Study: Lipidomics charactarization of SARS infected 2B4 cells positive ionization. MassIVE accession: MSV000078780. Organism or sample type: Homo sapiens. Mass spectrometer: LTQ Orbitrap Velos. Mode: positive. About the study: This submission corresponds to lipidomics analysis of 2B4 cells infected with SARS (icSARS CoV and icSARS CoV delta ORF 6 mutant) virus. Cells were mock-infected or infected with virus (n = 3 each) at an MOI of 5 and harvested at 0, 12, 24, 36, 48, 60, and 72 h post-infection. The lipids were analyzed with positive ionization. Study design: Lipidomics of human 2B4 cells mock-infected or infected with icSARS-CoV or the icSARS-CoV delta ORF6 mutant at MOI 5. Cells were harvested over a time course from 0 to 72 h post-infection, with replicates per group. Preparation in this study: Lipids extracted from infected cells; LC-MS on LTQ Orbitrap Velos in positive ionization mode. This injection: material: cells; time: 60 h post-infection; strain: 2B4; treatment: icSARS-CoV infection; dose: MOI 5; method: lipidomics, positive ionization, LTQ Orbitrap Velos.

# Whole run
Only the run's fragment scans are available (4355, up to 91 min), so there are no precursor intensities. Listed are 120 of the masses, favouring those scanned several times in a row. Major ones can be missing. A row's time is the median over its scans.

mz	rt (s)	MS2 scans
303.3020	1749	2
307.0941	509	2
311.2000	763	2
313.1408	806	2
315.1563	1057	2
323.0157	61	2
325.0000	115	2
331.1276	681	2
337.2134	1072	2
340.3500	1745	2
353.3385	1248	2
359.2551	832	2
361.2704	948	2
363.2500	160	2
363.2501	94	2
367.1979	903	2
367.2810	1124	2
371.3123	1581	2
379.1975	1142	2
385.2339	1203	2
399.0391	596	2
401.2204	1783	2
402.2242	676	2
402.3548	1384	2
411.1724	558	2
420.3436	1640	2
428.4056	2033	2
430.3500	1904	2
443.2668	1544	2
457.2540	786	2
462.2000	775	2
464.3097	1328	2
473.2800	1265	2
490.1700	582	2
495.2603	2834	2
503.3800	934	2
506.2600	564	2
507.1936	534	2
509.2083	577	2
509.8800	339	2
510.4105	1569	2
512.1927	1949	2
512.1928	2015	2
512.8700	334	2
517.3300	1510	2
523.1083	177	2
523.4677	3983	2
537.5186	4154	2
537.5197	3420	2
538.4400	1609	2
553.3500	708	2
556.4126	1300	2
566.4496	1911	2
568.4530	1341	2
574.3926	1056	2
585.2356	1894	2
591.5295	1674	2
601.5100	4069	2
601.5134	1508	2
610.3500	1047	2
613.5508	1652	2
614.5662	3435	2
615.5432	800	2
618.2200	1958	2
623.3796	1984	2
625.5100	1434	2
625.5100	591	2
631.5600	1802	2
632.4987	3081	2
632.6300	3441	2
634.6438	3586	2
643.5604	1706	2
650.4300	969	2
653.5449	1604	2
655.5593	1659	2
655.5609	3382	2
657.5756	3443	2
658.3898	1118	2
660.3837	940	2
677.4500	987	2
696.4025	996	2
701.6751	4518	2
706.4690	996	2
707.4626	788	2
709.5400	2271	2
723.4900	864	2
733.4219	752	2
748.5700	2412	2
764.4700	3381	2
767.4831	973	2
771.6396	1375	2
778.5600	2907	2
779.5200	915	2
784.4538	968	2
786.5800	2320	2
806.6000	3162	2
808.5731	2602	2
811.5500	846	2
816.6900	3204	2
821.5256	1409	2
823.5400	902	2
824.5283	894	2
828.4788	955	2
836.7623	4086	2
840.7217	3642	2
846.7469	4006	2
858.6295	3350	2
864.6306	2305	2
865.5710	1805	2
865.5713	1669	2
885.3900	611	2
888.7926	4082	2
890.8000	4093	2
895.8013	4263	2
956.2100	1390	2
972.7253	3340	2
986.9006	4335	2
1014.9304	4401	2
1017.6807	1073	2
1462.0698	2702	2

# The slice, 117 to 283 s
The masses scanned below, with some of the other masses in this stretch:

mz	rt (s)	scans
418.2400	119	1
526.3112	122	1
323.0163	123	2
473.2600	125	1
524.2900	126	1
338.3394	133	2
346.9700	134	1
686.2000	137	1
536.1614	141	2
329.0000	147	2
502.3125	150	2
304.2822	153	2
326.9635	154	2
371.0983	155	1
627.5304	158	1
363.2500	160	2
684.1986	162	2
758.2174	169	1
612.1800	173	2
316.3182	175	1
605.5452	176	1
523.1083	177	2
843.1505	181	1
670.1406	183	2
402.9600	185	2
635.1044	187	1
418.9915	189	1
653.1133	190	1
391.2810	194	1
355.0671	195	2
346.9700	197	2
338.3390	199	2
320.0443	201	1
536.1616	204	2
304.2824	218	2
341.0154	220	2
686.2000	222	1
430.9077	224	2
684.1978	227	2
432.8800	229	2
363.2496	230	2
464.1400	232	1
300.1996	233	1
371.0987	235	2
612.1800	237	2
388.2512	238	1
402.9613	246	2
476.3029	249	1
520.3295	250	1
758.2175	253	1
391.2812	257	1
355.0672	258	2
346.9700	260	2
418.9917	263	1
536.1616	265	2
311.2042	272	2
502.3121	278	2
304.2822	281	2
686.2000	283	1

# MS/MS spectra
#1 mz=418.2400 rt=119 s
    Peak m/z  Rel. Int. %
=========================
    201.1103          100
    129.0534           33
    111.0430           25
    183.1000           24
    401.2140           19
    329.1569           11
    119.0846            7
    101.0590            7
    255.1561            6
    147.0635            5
Composition C20H36NO8+; not identified further. Confidence 1.00.

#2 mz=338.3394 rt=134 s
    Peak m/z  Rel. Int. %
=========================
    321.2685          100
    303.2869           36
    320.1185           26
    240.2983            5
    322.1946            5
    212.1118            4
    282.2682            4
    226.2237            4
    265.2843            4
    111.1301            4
Best ion formula, uncertain: C22H44NO+. This scan alone may not settle the call. Much of the strong signal is not assigned to this ion.

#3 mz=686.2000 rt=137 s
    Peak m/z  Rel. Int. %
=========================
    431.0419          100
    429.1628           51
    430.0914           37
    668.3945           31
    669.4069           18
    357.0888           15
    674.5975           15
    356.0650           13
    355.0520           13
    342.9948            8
Candidate ion formulas, none certain: C31H37NNaO15+ 0.27.

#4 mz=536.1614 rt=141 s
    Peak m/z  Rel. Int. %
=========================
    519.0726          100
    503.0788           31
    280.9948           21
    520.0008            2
Likely siloxane background ion. This scan alone may not settle the call. Confidence 0.93.

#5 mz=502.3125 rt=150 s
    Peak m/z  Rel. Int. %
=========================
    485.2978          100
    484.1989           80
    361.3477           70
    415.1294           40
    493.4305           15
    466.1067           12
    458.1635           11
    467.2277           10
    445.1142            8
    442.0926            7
Best ion formula, uncertain: C29H44NO6+. This scan alone may not settle the call. Much of the strong signal is not assigned to this ion.

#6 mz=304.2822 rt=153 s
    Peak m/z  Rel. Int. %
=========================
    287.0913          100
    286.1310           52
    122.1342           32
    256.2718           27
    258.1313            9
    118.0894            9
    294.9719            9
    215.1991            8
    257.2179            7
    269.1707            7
Composition C17H38NO3+; not identified further. This scan alone may not settle the call. Much of the strong signal is not assigned to this ion.

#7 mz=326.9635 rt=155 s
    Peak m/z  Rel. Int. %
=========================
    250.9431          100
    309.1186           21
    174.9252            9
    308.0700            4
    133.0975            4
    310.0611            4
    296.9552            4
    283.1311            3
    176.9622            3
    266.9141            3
Candidate ion formulas, none certain: C10H9FKN2O3S2+ 0.51. If right, neutral C10H9FN2O3S2, [M+K]+.

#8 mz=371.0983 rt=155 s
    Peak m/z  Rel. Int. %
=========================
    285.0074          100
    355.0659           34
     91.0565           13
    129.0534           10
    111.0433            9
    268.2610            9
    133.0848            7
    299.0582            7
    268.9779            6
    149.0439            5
Fragments with one fitting formula: 133.0848 C6H13O3+, 111.0433 C6H7O2+.

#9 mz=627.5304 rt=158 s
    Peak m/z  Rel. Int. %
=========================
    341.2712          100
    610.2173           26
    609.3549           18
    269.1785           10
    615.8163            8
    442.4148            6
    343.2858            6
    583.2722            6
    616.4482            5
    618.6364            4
Best ion formula, uncertain: C41H71O4+. This scan alone may not settle the call.

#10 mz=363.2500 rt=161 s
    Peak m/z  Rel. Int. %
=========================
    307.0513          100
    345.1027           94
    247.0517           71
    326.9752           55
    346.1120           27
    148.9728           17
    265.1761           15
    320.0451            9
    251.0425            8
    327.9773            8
Best ion formula, uncertain: C22H35O4+. This scan alone may not settle the call. Much of the strong signal is not assigned to this ion.

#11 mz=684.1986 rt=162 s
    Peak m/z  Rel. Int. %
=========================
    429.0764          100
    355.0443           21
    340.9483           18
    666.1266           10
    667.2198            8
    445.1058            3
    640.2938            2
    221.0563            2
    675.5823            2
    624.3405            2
Likely siloxane background ion. This scan alone may not settle the call. Confidence 0.93.

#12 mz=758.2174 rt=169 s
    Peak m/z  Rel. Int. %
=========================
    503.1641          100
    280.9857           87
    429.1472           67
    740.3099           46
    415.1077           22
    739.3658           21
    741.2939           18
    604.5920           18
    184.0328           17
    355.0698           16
Likely siloxane background ion. This scan alone may not settle the call. Confidence 0.85.

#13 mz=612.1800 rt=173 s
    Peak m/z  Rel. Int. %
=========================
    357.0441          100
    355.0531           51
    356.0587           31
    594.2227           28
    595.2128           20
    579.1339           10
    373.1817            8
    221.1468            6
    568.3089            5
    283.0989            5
Likely siloxane background ion. This scan alone may not settle the call. Confidence 0.93.

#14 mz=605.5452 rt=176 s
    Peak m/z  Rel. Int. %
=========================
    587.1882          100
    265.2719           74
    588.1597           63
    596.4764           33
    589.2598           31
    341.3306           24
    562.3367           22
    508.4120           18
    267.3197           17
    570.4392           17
Composition C39H73O4+; not identified further. This scan alone may not settle the call.

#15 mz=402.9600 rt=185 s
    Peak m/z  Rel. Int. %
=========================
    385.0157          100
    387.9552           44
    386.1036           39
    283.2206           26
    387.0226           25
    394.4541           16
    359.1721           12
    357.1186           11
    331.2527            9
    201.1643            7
Likely inorganic or metal-containing ion. This scan alone may not settle the call. Confidence 0.77.

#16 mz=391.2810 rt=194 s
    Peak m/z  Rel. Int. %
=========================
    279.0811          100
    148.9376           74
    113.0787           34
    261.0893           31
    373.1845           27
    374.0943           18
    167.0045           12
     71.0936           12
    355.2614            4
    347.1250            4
Best ion formula, uncertain: C24H39O4+. This scan alone may not settle the call. Much of the strong signal is not assigned to this ion.

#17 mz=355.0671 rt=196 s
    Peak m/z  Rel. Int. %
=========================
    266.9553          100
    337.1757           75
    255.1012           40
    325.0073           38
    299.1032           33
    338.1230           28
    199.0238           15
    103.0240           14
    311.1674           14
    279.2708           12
Likely siloxane background ion. This scan alone may not settle the call. Confidence 0.93.

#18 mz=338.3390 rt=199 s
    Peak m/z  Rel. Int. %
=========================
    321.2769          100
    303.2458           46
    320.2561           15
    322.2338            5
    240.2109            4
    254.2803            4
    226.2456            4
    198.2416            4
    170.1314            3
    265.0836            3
Composition C22H44NO+; not identified further. This scan alone may not settle the call. Much of the strong signal is not assigned to this ion.

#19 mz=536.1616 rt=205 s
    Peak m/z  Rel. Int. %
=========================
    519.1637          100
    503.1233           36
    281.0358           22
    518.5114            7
Likely siloxane background ion. This scan alone may not settle the call. Confidence 0.93.

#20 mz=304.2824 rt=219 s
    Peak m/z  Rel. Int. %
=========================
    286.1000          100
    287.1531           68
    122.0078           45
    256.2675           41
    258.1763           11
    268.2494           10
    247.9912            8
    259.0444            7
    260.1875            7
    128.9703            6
Composition C17H38NO3+; not identified further. This scan alone may not settle the call. Much of the strong signal is not assigned to this ion.

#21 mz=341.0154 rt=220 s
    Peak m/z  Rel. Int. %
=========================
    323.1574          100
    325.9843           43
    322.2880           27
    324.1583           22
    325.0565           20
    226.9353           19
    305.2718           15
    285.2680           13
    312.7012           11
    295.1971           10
Likely inorganic or metal-containing ion. This scan alone may not settle the call. Confidence 0.78.

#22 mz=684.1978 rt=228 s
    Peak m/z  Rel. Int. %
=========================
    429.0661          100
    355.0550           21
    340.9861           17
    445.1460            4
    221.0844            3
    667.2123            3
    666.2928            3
Likely siloxane background ion. This scan alone may not settle the call. Confidence 0.93.

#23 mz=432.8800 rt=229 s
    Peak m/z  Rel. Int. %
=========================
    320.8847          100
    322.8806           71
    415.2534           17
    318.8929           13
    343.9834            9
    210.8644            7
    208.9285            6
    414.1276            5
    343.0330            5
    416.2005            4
Likely inorganic or metal-containing ion. This scan alone may not settle the call. Confidence 0.74.

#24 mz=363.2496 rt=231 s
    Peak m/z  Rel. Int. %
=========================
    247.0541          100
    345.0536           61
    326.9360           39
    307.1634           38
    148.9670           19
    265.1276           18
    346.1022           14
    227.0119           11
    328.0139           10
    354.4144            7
Best ion formula, uncertain: C22H35O4+. This scan alone may not settle the call. Much of the strong signal is not assigned to this ion.

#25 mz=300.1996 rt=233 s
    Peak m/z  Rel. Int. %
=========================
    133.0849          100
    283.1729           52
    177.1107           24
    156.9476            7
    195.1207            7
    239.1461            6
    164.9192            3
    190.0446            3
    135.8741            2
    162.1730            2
Hexaethylene glycol, OCCOCCOCCOCCOCCOCCO; C12H26O7, [M+NH4]+. No standard was run. Confidence 0.98. Likely class: Organooxygen compounds.
Candidates for C12H26O7 [M+NH4]+, with the chance of each: Hexaethylene glycol, OCCOCCOCCOCCOCCOCCO 98%; not listed 2%

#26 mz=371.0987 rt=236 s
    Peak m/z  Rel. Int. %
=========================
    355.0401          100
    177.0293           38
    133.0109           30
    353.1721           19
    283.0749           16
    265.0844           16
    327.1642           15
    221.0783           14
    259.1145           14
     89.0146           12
Likely siloxane background ion. This scan alone may not settle the call. Confidence 0.93.

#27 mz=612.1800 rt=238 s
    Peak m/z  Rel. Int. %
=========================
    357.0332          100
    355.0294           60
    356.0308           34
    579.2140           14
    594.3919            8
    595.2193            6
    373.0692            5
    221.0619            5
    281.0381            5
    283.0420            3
Likely siloxane background ion. This scan alone may not settle the call. Confidence 0.93.

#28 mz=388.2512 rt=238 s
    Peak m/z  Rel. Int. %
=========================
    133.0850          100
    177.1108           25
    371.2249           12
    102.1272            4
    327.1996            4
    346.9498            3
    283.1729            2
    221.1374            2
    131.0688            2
Octaethylene glycol, OCCOCCOCCOCCOCCOCCOCCOCCO; C16H34O9, [M+NH4]+. No standard was run. Confidence 0.92. Likely class: Organooxygen compounds.
Candidates for C16H34O9 [M+NH4]+, with the chance of each: Octaethylene glycol, OCCOCCOCCOCCOCCOCCOCCOCCO 92%; not listed 8%

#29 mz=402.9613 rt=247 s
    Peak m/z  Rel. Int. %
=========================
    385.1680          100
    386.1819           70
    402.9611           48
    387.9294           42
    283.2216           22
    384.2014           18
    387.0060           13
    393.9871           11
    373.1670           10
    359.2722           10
Likely inorganic or metal-containing ion. This scan alone may not settle the call. Confidence 0.78.

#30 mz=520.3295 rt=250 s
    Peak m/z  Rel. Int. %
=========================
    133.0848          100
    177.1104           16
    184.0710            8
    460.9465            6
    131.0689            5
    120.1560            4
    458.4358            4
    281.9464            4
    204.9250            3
Likely undecaethylene glycol, OCCOCCOCCOCCOCCOCCOCCOCCOCCOCCOCCO (C22H46O12, [M+NH4]+). Confidence 0.85.
Candidates for C22H46O12 [M+NH4]+, with the chance of each: undecaethylene glycol, OCCOCCOCCOCCOCCOCCOCCOCCOCCOCCOCCO 85%; not listed 15%

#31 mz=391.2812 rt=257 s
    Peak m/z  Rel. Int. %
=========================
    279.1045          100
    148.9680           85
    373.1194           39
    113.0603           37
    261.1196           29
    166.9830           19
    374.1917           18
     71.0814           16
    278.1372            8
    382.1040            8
Best ion formula, uncertain: C24H39O4+. This scan alone may not settle the call. Much of the strong signal is not assigned to this ion.

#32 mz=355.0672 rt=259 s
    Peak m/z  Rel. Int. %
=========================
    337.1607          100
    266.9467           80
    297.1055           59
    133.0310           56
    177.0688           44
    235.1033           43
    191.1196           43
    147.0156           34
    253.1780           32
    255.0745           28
Likely siloxane background ion. This scan alone may not settle the call. Confidence 0.93.

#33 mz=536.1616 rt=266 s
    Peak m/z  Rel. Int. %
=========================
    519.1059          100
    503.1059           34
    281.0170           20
Likely siloxane background ion. This scan alone may not settle the call. Confidence 0.93.

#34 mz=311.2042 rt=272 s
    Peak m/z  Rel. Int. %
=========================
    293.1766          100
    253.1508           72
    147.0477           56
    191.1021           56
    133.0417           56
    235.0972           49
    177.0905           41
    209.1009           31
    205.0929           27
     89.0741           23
Best ion formula, uncertain: C14H31O7+. This scan alone may not settle the call. Much of the strong signal is not assigned to this ion.

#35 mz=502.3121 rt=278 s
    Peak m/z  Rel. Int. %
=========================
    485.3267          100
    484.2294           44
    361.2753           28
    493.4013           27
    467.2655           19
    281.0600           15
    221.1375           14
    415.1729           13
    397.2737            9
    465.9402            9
Best ion formula, uncertain: C29H44NO6+. This scan alone may not settle the call. Much of the strong signal is not assigned to this ion.

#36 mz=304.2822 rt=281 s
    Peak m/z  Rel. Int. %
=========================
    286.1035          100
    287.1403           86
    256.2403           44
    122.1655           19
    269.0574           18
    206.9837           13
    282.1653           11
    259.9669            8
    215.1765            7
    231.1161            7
Composition C17H38NO3+; not identified further. This scan alone may not settle the call. Much of the strong signal is not assigned to this ion.

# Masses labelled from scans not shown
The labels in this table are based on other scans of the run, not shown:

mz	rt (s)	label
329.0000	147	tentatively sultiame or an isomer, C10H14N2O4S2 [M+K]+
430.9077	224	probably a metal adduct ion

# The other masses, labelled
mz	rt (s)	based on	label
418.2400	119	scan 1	C20H36NO8+
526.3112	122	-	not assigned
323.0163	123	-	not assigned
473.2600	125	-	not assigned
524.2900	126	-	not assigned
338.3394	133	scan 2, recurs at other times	tentatively C22H44NO+ (the spectrum may be mixed) (perhaps background, or a peak's tail)
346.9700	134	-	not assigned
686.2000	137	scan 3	not assigned
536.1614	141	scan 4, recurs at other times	probably a siloxane background ion (perhaps background, or a peak's tail)
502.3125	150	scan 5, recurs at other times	tentatively C29H44NO6+ (the spectrum may be mixed) (perhaps background, or a peak's tail)
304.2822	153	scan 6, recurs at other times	probably C17H38NO3+ (the spectrum may be mixed) (perhaps background, or a peak's tail)
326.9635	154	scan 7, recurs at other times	not assigned (perhaps background, or a peak's tail)
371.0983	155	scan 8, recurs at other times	not assigned (perhaps background, or a peak's tail)
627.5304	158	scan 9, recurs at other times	tentatively C41H71O4+ (perhaps background, or a peak's tail)
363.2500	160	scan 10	tentatively C22H35O4+ (the spectrum may be mixed)
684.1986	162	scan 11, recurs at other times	probably a siloxane background ion (perhaps background, or a peak's tail)
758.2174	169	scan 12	probably a siloxane background ion
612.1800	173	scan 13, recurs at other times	probably a siloxane background ion (perhaps background, or a peak's tail)
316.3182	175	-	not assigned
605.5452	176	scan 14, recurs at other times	probably C39H73O4+ (perhaps background, or a peak's tail)
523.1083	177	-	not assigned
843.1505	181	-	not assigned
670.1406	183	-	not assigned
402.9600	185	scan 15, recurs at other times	probably an inorganic or metal-containing ion (perhaps background, or a peak's tail)
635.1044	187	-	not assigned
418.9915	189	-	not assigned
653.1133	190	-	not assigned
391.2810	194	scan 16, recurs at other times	tentatively C24H39O4+ (the spectrum may be mixed) (perhaps background, or a peak's tail)
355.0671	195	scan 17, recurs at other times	probably a siloxane background ion (perhaps background, or a peak's tail)
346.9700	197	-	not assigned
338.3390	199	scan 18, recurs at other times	probably C22H44NO+ (the spectrum may be mixed) (perhaps background, or a peak's tail)
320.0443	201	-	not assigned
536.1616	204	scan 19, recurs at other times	probably a siloxane background ion (perhaps background, or a peak's tail)
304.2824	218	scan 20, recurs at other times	probably C17H38NO3+ (the spectrum may be mixed) (perhaps background, or a peak's tail)
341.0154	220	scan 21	probably an inorganic or metal-containing ion
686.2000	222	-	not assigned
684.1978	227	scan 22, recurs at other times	probably a siloxane background ion (perhaps background, or a peak's tail)
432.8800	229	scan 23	probably an inorganic or metal-containing ion
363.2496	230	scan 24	tentatively C22H35O4+ (the spectrum may be mixed)
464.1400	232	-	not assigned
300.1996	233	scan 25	Hexaethylene glycol, C12H26O7 [M+NH4]+, usually a lab contaminant
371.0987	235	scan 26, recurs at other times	probably a siloxane background ion (perhaps background, or a peak's tail)
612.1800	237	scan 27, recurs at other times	probably a siloxane background ion (perhaps background, or a peak's tail)
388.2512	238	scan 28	Octaethylene glycol, C16H34O9 [M+NH4]+, usually a lab contaminant
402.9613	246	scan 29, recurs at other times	probably an inorganic or metal-containing ion (perhaps background, or a peak's tail)
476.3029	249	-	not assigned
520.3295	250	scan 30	likely undecaethylene glycol, C22H46O12 [M+NH4]+, usually a lab contaminant
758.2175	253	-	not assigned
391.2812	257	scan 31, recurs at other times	tentatively C24H39O4+ (the spectrum may be mixed) (perhaps background, or a peak's tail)
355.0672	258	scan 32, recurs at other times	probably a siloxane background ion (perhaps background, or a peak's tail)
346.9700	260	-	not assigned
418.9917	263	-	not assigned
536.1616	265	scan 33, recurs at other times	probably a siloxane background ion (perhaps background, or a peak's tail)
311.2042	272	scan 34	tentatively C14H31O7+ (the spectrum may be mixed)
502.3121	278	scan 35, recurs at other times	tentatively C29H44NO6+ (the spectrum may be mixed) (perhaps background, or a peak's tail)
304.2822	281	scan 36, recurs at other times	probably C17H38NO3+ (the spectrum may be mixed) (perhaps background, or a peak's tail)
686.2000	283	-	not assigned